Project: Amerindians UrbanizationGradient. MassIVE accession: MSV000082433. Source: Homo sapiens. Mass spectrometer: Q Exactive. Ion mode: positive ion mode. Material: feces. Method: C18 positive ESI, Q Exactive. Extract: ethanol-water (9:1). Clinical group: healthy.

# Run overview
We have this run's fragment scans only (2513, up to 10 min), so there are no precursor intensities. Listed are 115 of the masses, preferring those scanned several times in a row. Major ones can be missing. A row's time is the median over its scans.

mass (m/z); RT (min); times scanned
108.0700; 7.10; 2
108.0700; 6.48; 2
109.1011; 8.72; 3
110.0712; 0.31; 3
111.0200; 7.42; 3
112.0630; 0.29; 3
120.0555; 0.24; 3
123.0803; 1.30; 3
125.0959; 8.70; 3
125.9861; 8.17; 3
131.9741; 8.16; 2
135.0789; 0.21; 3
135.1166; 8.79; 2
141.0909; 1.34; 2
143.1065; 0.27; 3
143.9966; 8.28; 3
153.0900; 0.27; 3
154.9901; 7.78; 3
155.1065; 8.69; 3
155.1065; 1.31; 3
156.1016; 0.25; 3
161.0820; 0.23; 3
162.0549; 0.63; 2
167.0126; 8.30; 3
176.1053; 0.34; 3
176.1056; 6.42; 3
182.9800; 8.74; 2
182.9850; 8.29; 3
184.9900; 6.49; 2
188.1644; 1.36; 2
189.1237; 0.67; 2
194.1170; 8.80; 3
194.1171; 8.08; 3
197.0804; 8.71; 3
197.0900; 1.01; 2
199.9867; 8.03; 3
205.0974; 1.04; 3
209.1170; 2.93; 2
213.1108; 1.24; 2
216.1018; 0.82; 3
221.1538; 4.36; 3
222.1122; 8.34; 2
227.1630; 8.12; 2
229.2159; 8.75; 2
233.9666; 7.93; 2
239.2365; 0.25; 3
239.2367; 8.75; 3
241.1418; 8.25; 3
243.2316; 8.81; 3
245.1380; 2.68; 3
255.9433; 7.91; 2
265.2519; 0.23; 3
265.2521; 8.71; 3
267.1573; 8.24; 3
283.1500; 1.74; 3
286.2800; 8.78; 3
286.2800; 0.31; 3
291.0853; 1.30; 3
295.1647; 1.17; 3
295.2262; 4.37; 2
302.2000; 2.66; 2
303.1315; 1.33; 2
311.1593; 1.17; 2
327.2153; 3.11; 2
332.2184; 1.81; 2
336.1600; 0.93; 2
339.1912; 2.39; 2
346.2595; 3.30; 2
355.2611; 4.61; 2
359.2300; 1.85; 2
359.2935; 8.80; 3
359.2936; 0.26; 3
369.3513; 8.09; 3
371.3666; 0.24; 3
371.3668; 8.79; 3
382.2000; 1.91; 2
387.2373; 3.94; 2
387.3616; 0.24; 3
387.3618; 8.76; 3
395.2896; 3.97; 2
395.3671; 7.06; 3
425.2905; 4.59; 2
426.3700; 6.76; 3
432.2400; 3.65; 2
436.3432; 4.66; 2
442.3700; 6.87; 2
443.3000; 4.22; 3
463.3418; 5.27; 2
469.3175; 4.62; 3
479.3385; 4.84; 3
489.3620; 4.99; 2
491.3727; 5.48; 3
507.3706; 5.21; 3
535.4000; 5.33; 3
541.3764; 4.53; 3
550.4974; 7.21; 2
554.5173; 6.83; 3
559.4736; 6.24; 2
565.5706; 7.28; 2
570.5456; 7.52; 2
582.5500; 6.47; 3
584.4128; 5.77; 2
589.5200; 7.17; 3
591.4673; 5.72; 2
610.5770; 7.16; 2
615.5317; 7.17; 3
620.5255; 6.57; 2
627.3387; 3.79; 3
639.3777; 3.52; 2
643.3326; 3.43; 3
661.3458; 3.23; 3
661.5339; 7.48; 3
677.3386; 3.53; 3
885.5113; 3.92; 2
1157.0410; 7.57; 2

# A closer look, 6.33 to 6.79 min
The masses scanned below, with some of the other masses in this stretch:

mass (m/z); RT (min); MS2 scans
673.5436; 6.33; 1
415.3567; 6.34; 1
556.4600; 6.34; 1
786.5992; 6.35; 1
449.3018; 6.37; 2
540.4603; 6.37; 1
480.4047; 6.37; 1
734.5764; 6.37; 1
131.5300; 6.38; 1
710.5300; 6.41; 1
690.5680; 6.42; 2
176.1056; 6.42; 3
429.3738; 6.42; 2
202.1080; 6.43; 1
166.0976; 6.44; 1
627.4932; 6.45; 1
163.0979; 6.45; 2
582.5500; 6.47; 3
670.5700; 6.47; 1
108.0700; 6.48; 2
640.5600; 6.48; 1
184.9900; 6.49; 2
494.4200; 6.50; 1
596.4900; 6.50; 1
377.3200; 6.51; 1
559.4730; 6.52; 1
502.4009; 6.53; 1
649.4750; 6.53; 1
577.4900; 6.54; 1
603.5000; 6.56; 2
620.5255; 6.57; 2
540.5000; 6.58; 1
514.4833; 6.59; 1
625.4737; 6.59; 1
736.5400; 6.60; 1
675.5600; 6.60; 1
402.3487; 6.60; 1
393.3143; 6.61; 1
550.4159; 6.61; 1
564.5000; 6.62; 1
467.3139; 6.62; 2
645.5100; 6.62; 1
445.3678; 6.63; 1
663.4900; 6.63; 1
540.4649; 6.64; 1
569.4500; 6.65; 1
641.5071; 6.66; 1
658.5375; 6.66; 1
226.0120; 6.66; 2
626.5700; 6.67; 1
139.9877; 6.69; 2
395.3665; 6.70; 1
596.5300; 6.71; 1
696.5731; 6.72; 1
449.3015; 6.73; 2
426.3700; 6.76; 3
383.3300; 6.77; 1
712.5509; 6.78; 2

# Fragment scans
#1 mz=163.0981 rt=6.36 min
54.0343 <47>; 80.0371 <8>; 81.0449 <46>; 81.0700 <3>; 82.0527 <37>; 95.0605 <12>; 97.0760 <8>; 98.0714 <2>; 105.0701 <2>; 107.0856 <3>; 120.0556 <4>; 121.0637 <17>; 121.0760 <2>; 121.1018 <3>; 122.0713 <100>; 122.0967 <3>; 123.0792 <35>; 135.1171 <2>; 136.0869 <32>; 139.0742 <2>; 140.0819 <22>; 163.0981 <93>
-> Composition C8H11N4+; not identified further. (p = 1.00).
Assigned peaks: 54.0343: C3H4N+ (C5H7N3 lost) | 81.0449: C4H5N2+ (C4H6N2 lost) | 95.0605: C5H7N2+ (C3H4N2 lost) | 97.0760: C5H9N2+ (C3H2N2 lost) | 121.0637: C6H7N3+• | 122.0713: C6H8N3+ (C2H3N lost) | 123.0792: C6H9N3+• | 136.0869: C7H10N3+ (HCN lost) | 163.0981: C8H11N4+ (precursor)

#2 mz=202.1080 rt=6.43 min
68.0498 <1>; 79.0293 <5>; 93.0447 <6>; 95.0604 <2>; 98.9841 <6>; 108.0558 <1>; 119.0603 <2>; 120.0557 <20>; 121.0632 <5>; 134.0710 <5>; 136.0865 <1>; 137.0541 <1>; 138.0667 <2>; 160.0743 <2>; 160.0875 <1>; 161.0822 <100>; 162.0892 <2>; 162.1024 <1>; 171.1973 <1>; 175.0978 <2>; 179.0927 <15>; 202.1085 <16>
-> Composition C10H12N5+; not identified further. (p = 0.99).
Assigned peaks: 79.0293: C4H3N2+ (C6H9N3 lost) | 93.0447: C5H5N2+ (C5H7N3 lost) | 120.0557: C6H6N3+ (C4H6N2 lost) | 134.0710: C7H8N3+ (C3H4N2 lost) | 161.0822: C8H9N4+ (C2H3N lost) | 202.1085: C10H12N5+ (precursor)

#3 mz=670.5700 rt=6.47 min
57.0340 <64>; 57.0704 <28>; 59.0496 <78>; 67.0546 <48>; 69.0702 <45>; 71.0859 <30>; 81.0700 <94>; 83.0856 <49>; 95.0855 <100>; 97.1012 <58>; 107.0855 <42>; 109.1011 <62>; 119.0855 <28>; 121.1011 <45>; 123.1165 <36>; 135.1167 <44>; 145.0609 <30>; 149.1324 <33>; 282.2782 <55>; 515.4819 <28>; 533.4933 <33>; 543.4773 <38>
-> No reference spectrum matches. Formula: undetermined. By mass alone: 149.1324 C11H17+, 123.1165 C9H15+, 119.0855 C9H11+, 109.1011 C8H13+, 107.0855 C8H11+, 97.1012 C7H13+, 95.0855 C7H11+, 83.0856 C6H11+, 81.0700 C6H9+, 71.0859 C5H11+, 69.0702 C5H9+, 67.0546 C5H7+, 59.0496 C3H7O+, 57.0704 C4H9+, 57.0340 C3H5O+.

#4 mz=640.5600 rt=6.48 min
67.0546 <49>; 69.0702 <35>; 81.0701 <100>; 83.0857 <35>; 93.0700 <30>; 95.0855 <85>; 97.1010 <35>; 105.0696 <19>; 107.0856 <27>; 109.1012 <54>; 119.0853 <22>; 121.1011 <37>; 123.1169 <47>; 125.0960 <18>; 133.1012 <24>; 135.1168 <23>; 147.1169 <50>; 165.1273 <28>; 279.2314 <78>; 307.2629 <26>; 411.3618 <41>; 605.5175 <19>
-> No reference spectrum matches. Formula: undetermined. By mass alone: 147.1169 C11H15+, 123.1169 C9H15+, 119.0853 C9H11+, 109.1012 C8H13+, 107.0856 C8H11+, 105.0696 C8H9+, 97.1010 C7H13+, 95.0855 C7H11+, 93.0700 C7H9+, 83.0857 C6H11+, 81.0701 C6H9+, 69.0702 C5H9+, 67.0546 C5H7+.

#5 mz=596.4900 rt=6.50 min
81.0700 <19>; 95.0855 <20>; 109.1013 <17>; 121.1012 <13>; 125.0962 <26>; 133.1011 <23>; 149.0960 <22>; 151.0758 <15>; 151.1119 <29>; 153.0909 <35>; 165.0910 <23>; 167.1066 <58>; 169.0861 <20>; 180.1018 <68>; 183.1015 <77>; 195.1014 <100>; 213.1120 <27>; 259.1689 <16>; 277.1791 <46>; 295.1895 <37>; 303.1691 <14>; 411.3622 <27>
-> Composition C35H66NO6+; not identified further. (p = 0.98).
Assigned peaks: 81.0700: C6H9+ | 95.0855: C7H11+ | 109.1013: C8H13+ | 125.0962: C8H13O+ | 149.0960: C10H13O+ | 151.0758: C9H11O2+ | 151.1119: C10H15O+ | 153.0909: C9H13O2+ | 165.0910: C10H13O2+ | 167.1066: C10H15O2+ | 169.0861: C9H13O3+ | 180.1018: C10H14NO2+ | 183.1015: C10H15O3+ | 195.1014: C11H15O3+ | 213.1120: C11H17O4+ | 259.1689: C17H23O2+ | 277.1791: C17H25O3+ | 295.1895: C17H27O4+

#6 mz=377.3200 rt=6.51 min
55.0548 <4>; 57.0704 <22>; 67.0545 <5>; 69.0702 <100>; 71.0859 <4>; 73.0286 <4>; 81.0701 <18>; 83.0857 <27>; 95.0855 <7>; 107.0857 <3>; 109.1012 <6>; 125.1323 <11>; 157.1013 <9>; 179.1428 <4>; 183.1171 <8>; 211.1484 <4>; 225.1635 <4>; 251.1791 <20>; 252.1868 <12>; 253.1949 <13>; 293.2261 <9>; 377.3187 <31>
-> Composition C28H41+; not identified further. (p = 1.00). Class: Steroids and steroid derivatives.
Assigned peaks: 57.0704: C4H9+ | 67.0545: C5H7+ | 69.0702: C5H9+ | 71.0859: C5H11+ | 81.0701: C6H9+ | 83.0857: C6H11+ | 95.0855: C7H11+ | 109.1012: C8H13+ | 125.1323: C9H17+ | 157.1013: C12H13+ | 183.1171: C14H15+ (C14H26 lost) | 211.1484: C16H19+ (C12H22 lost) | 225.1635: C17H21+ (C11H20 lost) | 251.1791: C19H23+ (C9H18 lost) | 252.1868: C19H24+• | 253.1949: C19H25+ (C9H16 lost) | 293.2261: C22H29+ (C6H12 lost) | 377.3187: C28H41+ (precursor)

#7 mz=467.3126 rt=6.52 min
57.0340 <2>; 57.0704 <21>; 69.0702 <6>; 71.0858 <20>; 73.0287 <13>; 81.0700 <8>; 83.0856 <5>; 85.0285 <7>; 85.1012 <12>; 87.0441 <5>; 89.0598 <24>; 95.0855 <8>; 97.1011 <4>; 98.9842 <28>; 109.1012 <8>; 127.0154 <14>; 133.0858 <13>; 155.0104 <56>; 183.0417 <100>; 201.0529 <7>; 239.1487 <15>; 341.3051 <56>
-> Ion C23H48O7P+, likely [M+H]+ of C23H47O7P; structure open. (p = 0.89).
Assigned peaks: 57.0704: C4H9+ | 69.0702: C5H9+ | 71.0858: C5H11+ | 73.0287: C3H5O2+ | 81.0700: C6H9+ | 83.0856: C6H11+ | 85.0285: C4H5O2+ | 85.1012: C6H13+ | 87.0441: C4H7O2+ | 89.0598: C4H9O2+ | 95.0855: C7H11+ | 98.9842: H4O4P+ | 109.1012: C8H13+ | 127.0154: C2H8O4P+ | 155.0104: C3H8O5P+ | 183.0417: C5H12O5P+ | 201.0529: C5H14O6P+ | 341.3051: C21H41O3+ (C2H7O4P lost)
Chance of each structure for C23H47O7P [M+H]+: CCCCCCCCCCCCCCCCCC(=O)OCC(O)COP(=O)(O)OCC (in silico): 0.20 | none of these: 0.80

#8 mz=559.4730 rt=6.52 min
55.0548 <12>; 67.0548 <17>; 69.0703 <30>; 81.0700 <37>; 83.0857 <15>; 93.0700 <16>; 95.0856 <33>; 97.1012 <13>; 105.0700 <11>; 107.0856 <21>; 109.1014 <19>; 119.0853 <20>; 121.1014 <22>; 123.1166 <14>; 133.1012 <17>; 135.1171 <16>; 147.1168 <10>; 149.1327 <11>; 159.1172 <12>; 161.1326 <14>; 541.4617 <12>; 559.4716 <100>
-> Level 4: C36H63O4+.
Assigned peaks: 55.0548: C4H7+ | 67.0548: C5H7+ | 69.0703: C5H9+ | 81.0700: C6H9+ | 83.0857: C6H11+ | 93.0700: C7H9+ | 95.0856: C7H11+ | 97.1012: C7H13+ | 105.0700: C8H9+ | 107.0856: C8H11+ | 109.1014: C8H13+ | 119.0853: C9H11+ | 123.1166: C9H15+ | 147.1168: C11H15+ | 149.1327: C11H17+ | 159.1172: C12H15+ | 161.1326: C12H17+ | 541.4617: C36H61O3+ (H2O lost) | 559.4716: C36H63O4+ (precursor)

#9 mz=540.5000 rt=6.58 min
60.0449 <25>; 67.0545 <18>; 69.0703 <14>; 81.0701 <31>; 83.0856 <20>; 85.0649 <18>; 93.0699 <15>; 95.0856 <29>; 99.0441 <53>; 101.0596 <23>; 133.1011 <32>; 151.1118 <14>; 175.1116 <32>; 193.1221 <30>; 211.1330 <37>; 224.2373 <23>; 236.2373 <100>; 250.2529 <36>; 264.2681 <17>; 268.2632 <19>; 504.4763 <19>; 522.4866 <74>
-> Ion formula probably C33H66NO4+. (p = 0.57).
Assigned peaks: 60.0449: C2H6NO+ | 67.0545: C5H7+ | 69.0703: C5H9+ | 81.0701: C6H9+ | 83.0856: C6H11+ | 85.0649: C5H9O+ | 93.0699: C7H9+ | 95.0856: C7H11+ | 99.0441: C5H7O2+ | 101.0596: C5H9O2+ | 151.1118: C10H15O+ | 175.1116: C12H15O+ | 193.1221: C12H17O2+ | 211.1330: C12H19O3+ | 224.2373: C15H30N+ | 236.2373: C16H30N+ | 250.2529: C17H32N+ | 264.2681: C18H34N+ | 268.2632: C17H34NO+ | 504.4763: C33H62NO2+ (2 H2O lost) | 522.4866: C33H64NO3+ (H2O lost)

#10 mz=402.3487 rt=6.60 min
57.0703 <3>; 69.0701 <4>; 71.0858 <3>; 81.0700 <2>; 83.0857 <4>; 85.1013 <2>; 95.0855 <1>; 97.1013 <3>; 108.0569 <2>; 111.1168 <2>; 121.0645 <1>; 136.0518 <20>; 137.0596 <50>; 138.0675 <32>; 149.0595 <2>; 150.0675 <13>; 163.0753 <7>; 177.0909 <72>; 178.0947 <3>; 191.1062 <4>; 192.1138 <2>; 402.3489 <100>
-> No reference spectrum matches. Ranked ion formulas (unconfirmed): C23H49NO2P+, score 0.11. By mass alone: 83.0857 C6H11+, 69.0701 C5H9+.

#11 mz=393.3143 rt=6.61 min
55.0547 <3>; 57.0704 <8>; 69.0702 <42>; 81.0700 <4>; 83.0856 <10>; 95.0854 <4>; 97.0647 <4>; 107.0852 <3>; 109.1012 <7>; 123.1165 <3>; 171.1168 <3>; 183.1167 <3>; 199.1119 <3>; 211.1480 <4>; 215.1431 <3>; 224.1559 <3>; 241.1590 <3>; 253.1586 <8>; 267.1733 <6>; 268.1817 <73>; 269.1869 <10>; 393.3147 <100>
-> Tentatively Ergosta-4,6,8(14),22-tetraen-3-one, CC(C)C(C)C=CC(C)C1CCC2=C3C=CC4=CC(=O)CCC4(C)C3CCC21C (C28H40O, [M+H]+). (p = 0.68).
Assigned peaks: 55.0547: C4H7+ | 57.0704: C4H9+ | 69.0702: C5H9+ | 81.0700: C6H9+ | 83.0856: C6H11+ | 95.0854: C7H11+ | 97.0647: C6H9O+ | 109.1012: C8H13+ | 123.1165: C9H15+ | 171.1168: C13H15+ | 199.1119: C14H15O+ (C14H26 lost) | 211.1480: C16H19+ (C12H22O lost) | 241.1590: C17H21O+ (C11H20 lost) | 253.1586: C18H21O+ (C10H20 lost) | 267.1733: C19H23O+ (C9H18 lost) | 268.1817: C19H24O+• | 393.3147: C28H41O+ (precursor)
Chance of each structure for C28H40O [M+H]+: Ergosta-4,6,8(14),22-tetraen-3-one, CC(C)C(C)C=CC(C)C1CCC2=C3C=CC4=CC(=O)CCC4(C)C3CCC21C: 0.68 | none of these: 0.32

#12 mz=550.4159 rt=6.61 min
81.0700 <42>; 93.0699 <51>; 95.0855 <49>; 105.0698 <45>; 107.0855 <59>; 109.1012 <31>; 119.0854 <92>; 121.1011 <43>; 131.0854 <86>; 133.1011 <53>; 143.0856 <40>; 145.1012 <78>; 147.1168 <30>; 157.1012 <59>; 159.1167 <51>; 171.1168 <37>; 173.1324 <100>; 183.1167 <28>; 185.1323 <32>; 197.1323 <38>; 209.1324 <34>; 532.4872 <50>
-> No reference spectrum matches. Formula: undetermined. By mass alone: 173.1324 C13H17+, 171.1168 C13H15+, 159.1167 C12H15+, 157.1012 C12H13+, 147.1168 C11H15+, 145.1012 C11H13+, 143.0856 C11H11+, 131.0854 C10H11+, 119.0854 C9H11+, 109.1012 C8H13+, 107.0855 C8H11+, 105.0698 C8H9+, 95.0855 C7H11+, 93.0699 C7H9+, 81.0700 C6H9+.

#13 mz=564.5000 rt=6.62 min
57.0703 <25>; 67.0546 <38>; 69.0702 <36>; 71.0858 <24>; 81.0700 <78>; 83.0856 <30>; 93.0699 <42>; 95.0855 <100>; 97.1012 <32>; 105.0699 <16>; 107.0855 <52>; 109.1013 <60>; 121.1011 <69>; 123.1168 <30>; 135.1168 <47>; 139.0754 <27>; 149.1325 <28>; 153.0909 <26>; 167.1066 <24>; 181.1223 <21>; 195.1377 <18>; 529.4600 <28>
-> Ion formula probably C35H66NO4+. (p = 0.53).
Assigned peaks: 57.0703: C4H9+ | 67.0546: C5H7+ | 69.0702: C5H9+ | 71.0858: C5H11+ | 81.0700: C6H9+ | 83.0856: C6H11+ | 93.0699: C7H9+ | 95.0855: C7H11+ | 97.1012: C7H13+ | 105.0699: C8H9+ | 107.0855: C8H11+ | 109.1013: C8H13+ | 123.1168: C9H15+ | 139.0754: C8H11O2+ | 149.1325: C11H17+ | 153.0909: C9H13O2+ | 167.1066: C10H15O2+ | 181.1223: C11H17O2+ | 195.1377: C12H19O2+ | 529.4600: C35H61O3+ (H2O + NH3 lost)

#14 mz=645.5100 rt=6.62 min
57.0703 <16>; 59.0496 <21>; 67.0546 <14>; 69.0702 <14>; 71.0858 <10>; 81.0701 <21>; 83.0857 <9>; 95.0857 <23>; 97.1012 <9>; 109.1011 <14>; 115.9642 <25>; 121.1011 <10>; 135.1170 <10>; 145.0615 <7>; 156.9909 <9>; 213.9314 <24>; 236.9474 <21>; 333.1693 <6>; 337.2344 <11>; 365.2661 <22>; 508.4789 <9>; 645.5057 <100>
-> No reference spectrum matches. Formula: undetermined. By mass alone: 109.1011 C8H13+, 97.1012 C7H13+, 95.0857 C7H11+, 83.0857 C6H11+, 81.0701 C6H9+, 71.0858 C5H11+, 69.0702 C5H9+, 67.0546 C5H7+, 59.0496 C3H7O+, 57.0703 C4H9+.

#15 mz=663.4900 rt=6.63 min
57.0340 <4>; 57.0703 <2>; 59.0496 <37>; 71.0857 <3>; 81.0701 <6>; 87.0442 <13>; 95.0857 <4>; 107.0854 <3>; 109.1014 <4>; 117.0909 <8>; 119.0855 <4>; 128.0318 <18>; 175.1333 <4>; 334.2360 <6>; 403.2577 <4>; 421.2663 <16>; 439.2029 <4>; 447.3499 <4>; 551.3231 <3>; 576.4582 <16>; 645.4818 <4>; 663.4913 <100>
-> Ion formula probably C36H68N2NaO7+. (p = 0.66).
Assigned peaks: 57.0340: C3H5O+ | 57.0703: C4H9+ | 59.0496: C3H7O+ | 71.0857: C5H11+ | 81.0701: C6H9+ | 87.0442: C4H7O2+ | 95.0857: C7H11+ | 107.0854: C8H11+ | 109.1014: C8H13+ | 117.0909: C6H13O2+ | 119.0855: C9H11+ | 128.0318: C3H7NNaO3+ | 175.1333: C9H19O3+ | 403.2577: C21H36N2NaO4+ | 421.2663: C21H38N2NaO5+ | 447.3499: C28H47O4+ | 645.4818: C36H66N2NaO6+ (H2O lost) | 663.4913: C36H68N2NaO7+ (precursor)
Chance of each structure for C36H68N2O7 [M+Na]+: CC(C)CCCCCCCCCCCC(=O)OC(CCCCCCCCCCC(C)C)CC(=O)NCC(=O)NC(CO)C(=O)O: 0.14 | Topostin D (D640), CCCCCCCCCCCCCC(CC(=O)NCC(=O)NC(CO)C(=O)O)OC(=O)CCCCCCCCCCCC(C)C: 0.04 | none of these: 0.82

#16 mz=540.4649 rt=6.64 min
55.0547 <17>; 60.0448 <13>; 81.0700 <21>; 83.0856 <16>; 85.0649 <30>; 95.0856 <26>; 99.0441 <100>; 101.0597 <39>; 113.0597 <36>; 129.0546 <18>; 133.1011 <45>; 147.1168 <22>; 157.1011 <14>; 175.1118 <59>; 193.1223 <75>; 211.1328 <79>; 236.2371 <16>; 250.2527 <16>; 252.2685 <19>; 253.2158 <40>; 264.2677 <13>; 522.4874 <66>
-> Ion formula probably C32H62NO5+. This scan alone may not settle the call. (p = 0.68).
Assigned peaks: 55.0547: C4H7+ | 60.0448: C2H6NO+ | 81.0700: C6H9+ | 83.0856: C6H11+ | 85.0649: C5H9O+ | 95.0856: C7H11+ | 99.0441: C5H7O2+ | 101.0597: C5H9O2+ | 113.0597: C6H9O2+ | 129.0546: C6H9O3+ | 147.1168: C11H15+ | 157.1011: C12H13+ | 175.1118: C12H15O+ | 193.1223: C12H17O2+ | 211.1328: C12H19O3+ | 236.2371: C16H30N+ | 250.2527: C17H32N+ | 252.2685: C17H34N+ | 253.2158: C16H29O2+ | 264.2677: C18H34N+
Chance of each structure for C32H61NO5 [M+H]+: CC(C)CCCCCCCCCCCC(=O)OC(CCCCCCCCCC(C)C)CC(=O)NCC(=O)O: 0.23 | 2-(8-pentadecanoyloxypentadecanoylamino)acetic acid, CCCCCCCCCCCCCCC(=O)OC(CCCCCCC)CCCCCCC(=O)NCC(=O)O: 0.04 | none of these: 0.73

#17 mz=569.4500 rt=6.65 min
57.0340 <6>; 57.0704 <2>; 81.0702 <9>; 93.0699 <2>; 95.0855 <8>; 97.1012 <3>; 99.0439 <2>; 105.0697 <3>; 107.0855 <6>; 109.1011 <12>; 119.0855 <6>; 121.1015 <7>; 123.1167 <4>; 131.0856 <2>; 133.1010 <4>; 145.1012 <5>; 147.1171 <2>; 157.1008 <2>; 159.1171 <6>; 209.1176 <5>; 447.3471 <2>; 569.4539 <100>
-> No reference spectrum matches. Ranked ion formulas (unconfirmed): C32H61N2O6+, score 0.20. By mass alone: 159.1171 C12H15+, 157.1008 C12H13+, 147.1171 C11H15+, 145.1012 C11H13+, 131.0856 C10H11+, 123.1167 C9H15+, 119.0855 C9H11+, 109.1011 C8H13+, 107.0855 C8H11+, 105.0697 C8H9+, 97.1012 C7H13+, 95.0855 C7H11+, 93.0699 C7H9+, 81.0702 C6H9+, 57.0704 C4H9+, 57.0340 C3H5O+.

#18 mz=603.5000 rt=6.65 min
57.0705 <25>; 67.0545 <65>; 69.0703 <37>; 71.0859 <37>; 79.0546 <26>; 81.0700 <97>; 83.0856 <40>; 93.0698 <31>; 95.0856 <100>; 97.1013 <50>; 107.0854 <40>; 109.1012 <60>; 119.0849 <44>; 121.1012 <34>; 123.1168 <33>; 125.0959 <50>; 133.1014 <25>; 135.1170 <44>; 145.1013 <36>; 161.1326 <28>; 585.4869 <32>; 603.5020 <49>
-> Ion formula probably C38H67O5+. (p = 0.78).
Assigned peaks: 57.0705: C4H9+ | 67.0545: C5H7+ | 69.0703: C5H9+ | 71.0859: C5H11+ | 79.0546: C6H7+ | 81.0700: C6H9+ | 83.0856: C6H11+ | 93.0698: C7H9+ | 95.0856: C7H11+ | 97.1013: C7H13+ | 107.0854: C8H11+ | 109.1012: C8H13+ | 119.0849: C9H11+ | 123.1168: C9H15+ | 125.0959: C8H13O+ | 145.1013: C11H13+ | 161.1326: C12H17+ | 585.4869: C38H65O4+ (H2O lost) | 603.5020: C38H67O5+ (precursor)

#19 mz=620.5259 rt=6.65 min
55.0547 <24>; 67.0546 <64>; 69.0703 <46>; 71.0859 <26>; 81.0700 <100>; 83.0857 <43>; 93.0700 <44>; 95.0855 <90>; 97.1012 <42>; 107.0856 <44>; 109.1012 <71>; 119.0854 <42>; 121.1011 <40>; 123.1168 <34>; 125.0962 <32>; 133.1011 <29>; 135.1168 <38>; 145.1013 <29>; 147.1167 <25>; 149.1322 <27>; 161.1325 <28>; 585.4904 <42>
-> Ion formula probably C38H70NO5+. (p = 0.53).
Assigned peaks: 55.0547: C4H7+ | 67.0546: C5H7+ | 69.0703: C5H9+ | 71.0859: C5H11+ | 81.0700: C6H9+ | 83.0857: C6H11+ | 93.0700: C7H9+ | 95.0855: C7H11+ | 97.1012: C7H13+ | 107.0856: C8H11+ | 109.1012: C8H13+ | 119.0854: C9H11+ | 123.1168: C9H15+ | 125.0962: C8H13O+ | 145.1013: C11H13+ | 147.1167: C11H15+ | 149.1322: C11H17+ | 161.1325: C12H17+ | 585.4904: C38H65O4+ (H2O + NH3 lost)

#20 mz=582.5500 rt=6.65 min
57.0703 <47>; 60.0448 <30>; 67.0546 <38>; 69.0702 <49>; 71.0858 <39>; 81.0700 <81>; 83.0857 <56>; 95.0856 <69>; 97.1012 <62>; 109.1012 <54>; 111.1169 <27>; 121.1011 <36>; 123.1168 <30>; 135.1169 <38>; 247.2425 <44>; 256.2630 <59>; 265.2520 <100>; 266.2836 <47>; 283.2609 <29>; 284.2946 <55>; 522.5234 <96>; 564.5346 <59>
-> Composition C36H72NO4+; not identified further. (p = 0.99). Class: Fatty Acyls.
Assigned peaks: 57.0703: C4H9+ | 67.0546: C5H7+ | 69.0702: C5H9+ | 71.0858: C5H11+ | 81.0700: C6H9+ | 83.0857: C6H11+ | 95.0856: C7H11+ | 97.1012: C7H13+ | 109.1012: C8H13+ | 111.1169: C8H15+ | 123.1168: C9H15+ | 247.2425: C18H31+ | 256.2630: C16H34NO+ | 265.2520: C18H33O+ | 266.2836: C18H36N+ | 284.2946: C18H38NO+ | 522.5234: C34H68NO2+ (C2H4O2 lost) | 564.5346: C36H70NO3+ (H2O lost)

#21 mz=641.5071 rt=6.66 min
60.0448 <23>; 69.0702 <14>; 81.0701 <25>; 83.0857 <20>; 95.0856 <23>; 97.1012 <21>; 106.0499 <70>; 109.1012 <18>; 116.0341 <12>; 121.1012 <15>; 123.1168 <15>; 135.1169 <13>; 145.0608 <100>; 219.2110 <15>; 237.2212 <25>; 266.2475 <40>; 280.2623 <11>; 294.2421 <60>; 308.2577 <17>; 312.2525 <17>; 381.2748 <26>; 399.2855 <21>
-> Ion C36H69N2O7+, likely [M+H]+ of C36H68N2O7; structure open. (p = 0.98). Class: Carboxylic acids and derivatives.
Assigned peaks: 60.0448: C2H6NO+ | 69.0702: C5H9+ | 81.0701: C6H9+ | 83.0857: C6H11+ | 95.0856: C7H11+ | 97.1012: C7H13+ | 106.0499: C3H8NO3+ | 109.1012: C8H13+ | 116.0341: C4H6NO3+ | 123.1168: C9H15+ | 145.0608: C5H9N2O3+ | 219.2110: C16H27+ | 237.2212: C16H29O+ | 266.2475: C17H32NO+ | 280.2623: C18H34NO+ | 294.2421: C18H32NO2+ | 308.2577: C19H34NO2+ | 312.2525: C18H34NO3+ | 381.2748: C21H37N2O4+ | 399.2855: C21H39N2O5+
Chance of each structure for C36H68N2O7 [M+H]+: CC(C)CCCCCCCCCCCC(=O)OC(CCCCCCCCCCC(C)C)CC(=O)NCC(=O)NC(CO)C(=O)O: 0.10 | Topostin D (D640), CCCCCCCCCCCCCC(CC(=O)NCC(=O)NC(CO)C(=O)O)OC(=O)CCCCCCCCCCCC(C)C: 0.08 | none of these: 0.82

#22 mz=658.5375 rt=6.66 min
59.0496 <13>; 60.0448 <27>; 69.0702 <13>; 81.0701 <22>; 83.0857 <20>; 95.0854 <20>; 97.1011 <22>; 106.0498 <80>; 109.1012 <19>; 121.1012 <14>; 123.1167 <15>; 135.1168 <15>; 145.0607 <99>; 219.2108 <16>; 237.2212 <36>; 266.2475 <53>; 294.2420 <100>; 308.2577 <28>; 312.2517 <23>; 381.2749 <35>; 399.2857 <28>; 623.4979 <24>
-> Elutes with scan 21, and the two masses fit one molecule, C36H68N2O7, as [M+H]+ there and [M+NH4]+ here. Tentatively CCCCCCCCCCCCCCCCCCC(=O)OC(CCCCC)CCCCCC(=O)NCC(=O)NC(CO)C(=O)O or a related isomer (C36H68N2O7, [M+NH4]+). (p = 0.52). Class: Carboxylic acids and derivatives.
Assigned peaks: 59.0496: C3H7O+ | 60.0448: C2H6NO+ | 69.0702: C5H9+ | 81.0701: C6H9+ | 83.0857: C6H11+ | 95.0854: C7H11+ | 97.1011: C7H13+ | 106.0498: C3H8NO3+ | 109.1012: C8H13+ | 123.1167: C9H15+ | 145.0607: C5H9N2O3+ | 219.2108: C16H27+ | 237.2212: C16H29O+ | 266.2475: C17H32NO+ | 294.2420: C18H32NO2+ | 308.2577: C19H34NO2+ | 312.2517: C18H34NO3+ | 399.2857: C21H39N2O5+ | 623.4979: C36H67N2O6+ (H2O + NH3 lost)

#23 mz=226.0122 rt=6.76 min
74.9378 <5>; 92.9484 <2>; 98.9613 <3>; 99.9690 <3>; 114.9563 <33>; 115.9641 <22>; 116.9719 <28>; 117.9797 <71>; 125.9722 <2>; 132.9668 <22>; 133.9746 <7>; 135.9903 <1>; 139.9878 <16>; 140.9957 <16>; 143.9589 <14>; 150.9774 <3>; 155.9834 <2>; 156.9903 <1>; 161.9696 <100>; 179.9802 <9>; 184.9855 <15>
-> Likely inorganic or metal-containing ion. (p = 0.80)

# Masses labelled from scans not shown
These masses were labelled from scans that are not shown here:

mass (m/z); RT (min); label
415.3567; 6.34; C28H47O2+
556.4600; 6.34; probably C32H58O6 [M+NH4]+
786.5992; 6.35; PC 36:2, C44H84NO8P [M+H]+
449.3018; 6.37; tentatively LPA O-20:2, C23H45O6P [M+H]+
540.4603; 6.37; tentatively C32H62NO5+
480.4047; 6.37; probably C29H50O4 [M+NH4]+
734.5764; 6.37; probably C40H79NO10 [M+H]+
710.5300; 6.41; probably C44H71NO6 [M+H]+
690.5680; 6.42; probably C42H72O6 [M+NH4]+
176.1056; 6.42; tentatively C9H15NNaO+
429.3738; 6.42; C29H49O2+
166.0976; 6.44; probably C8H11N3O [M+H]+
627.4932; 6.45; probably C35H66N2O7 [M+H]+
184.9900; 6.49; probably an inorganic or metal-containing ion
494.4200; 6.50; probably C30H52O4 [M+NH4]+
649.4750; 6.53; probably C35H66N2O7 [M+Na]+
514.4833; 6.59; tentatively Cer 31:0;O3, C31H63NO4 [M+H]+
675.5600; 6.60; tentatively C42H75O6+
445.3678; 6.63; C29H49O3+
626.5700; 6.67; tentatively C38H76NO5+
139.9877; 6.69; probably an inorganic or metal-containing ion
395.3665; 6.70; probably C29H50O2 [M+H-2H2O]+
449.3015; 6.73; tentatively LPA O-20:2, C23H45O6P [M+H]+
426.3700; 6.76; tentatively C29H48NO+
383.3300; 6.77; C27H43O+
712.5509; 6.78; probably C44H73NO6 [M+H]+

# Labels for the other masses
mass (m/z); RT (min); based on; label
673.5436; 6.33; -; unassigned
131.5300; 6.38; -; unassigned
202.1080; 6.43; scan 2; C10H12N5+
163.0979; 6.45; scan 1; C8H11N4+
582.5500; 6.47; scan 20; C36H72NO4+
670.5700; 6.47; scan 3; unassigned
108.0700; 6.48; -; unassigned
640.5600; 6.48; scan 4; unassigned
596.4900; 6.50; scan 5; C35H66NO6+
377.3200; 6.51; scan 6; C28H41+
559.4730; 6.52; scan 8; C36H63O4+
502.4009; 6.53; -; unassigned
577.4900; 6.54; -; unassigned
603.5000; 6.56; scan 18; tentatively C38H67O5+
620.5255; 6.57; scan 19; tentatively C38H70NO5+
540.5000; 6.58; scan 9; tentatively C33H66NO4+
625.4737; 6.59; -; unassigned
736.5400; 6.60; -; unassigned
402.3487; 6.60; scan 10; unassigned
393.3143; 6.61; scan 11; tentatively Ergosta-4,6,8(14),22-tetraen-3-one, C28H40O [M+H]+
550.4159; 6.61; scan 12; unassigned
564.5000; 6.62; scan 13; tentatively C35H66NO4+
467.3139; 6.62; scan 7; probably C23H47O7P [M+H]+
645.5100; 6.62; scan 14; unassigned
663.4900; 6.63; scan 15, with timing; probably [M+Na]+ of the molecule that gives 658.5375 (C36H68N2O7)
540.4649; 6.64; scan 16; tentatively C32H62NO5+
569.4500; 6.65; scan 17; unassigned
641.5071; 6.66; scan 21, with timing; probably [M+H]+ of the molecule that gives 658.5375 (C36H68N2O7)
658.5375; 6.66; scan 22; tentatively CCCCCCCCCCCCCCCCCCC(=O)OC(CCCCC)CCCCCC(=O)NCC(=O)NC(CO)C(=O)O or an isomer, C36H68N2O7 [M+NH4]+
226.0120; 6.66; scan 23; probably an inorganic or metal-containing ion
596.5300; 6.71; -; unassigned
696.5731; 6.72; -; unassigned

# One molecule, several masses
- At 6.66 min, 3 masses probably come from one molecule, tentatively CCCCCCCCCCCCCCCCCCC(=O)OC(CCCCC)CCCCCC(=O)NCC(=O)NC(CO)C(=O)O or an isomer (C36H68N2O7): 658.5375 [M+NH4]+, 641.5071 [M+H]+ and 663.4900 [M+Na]+.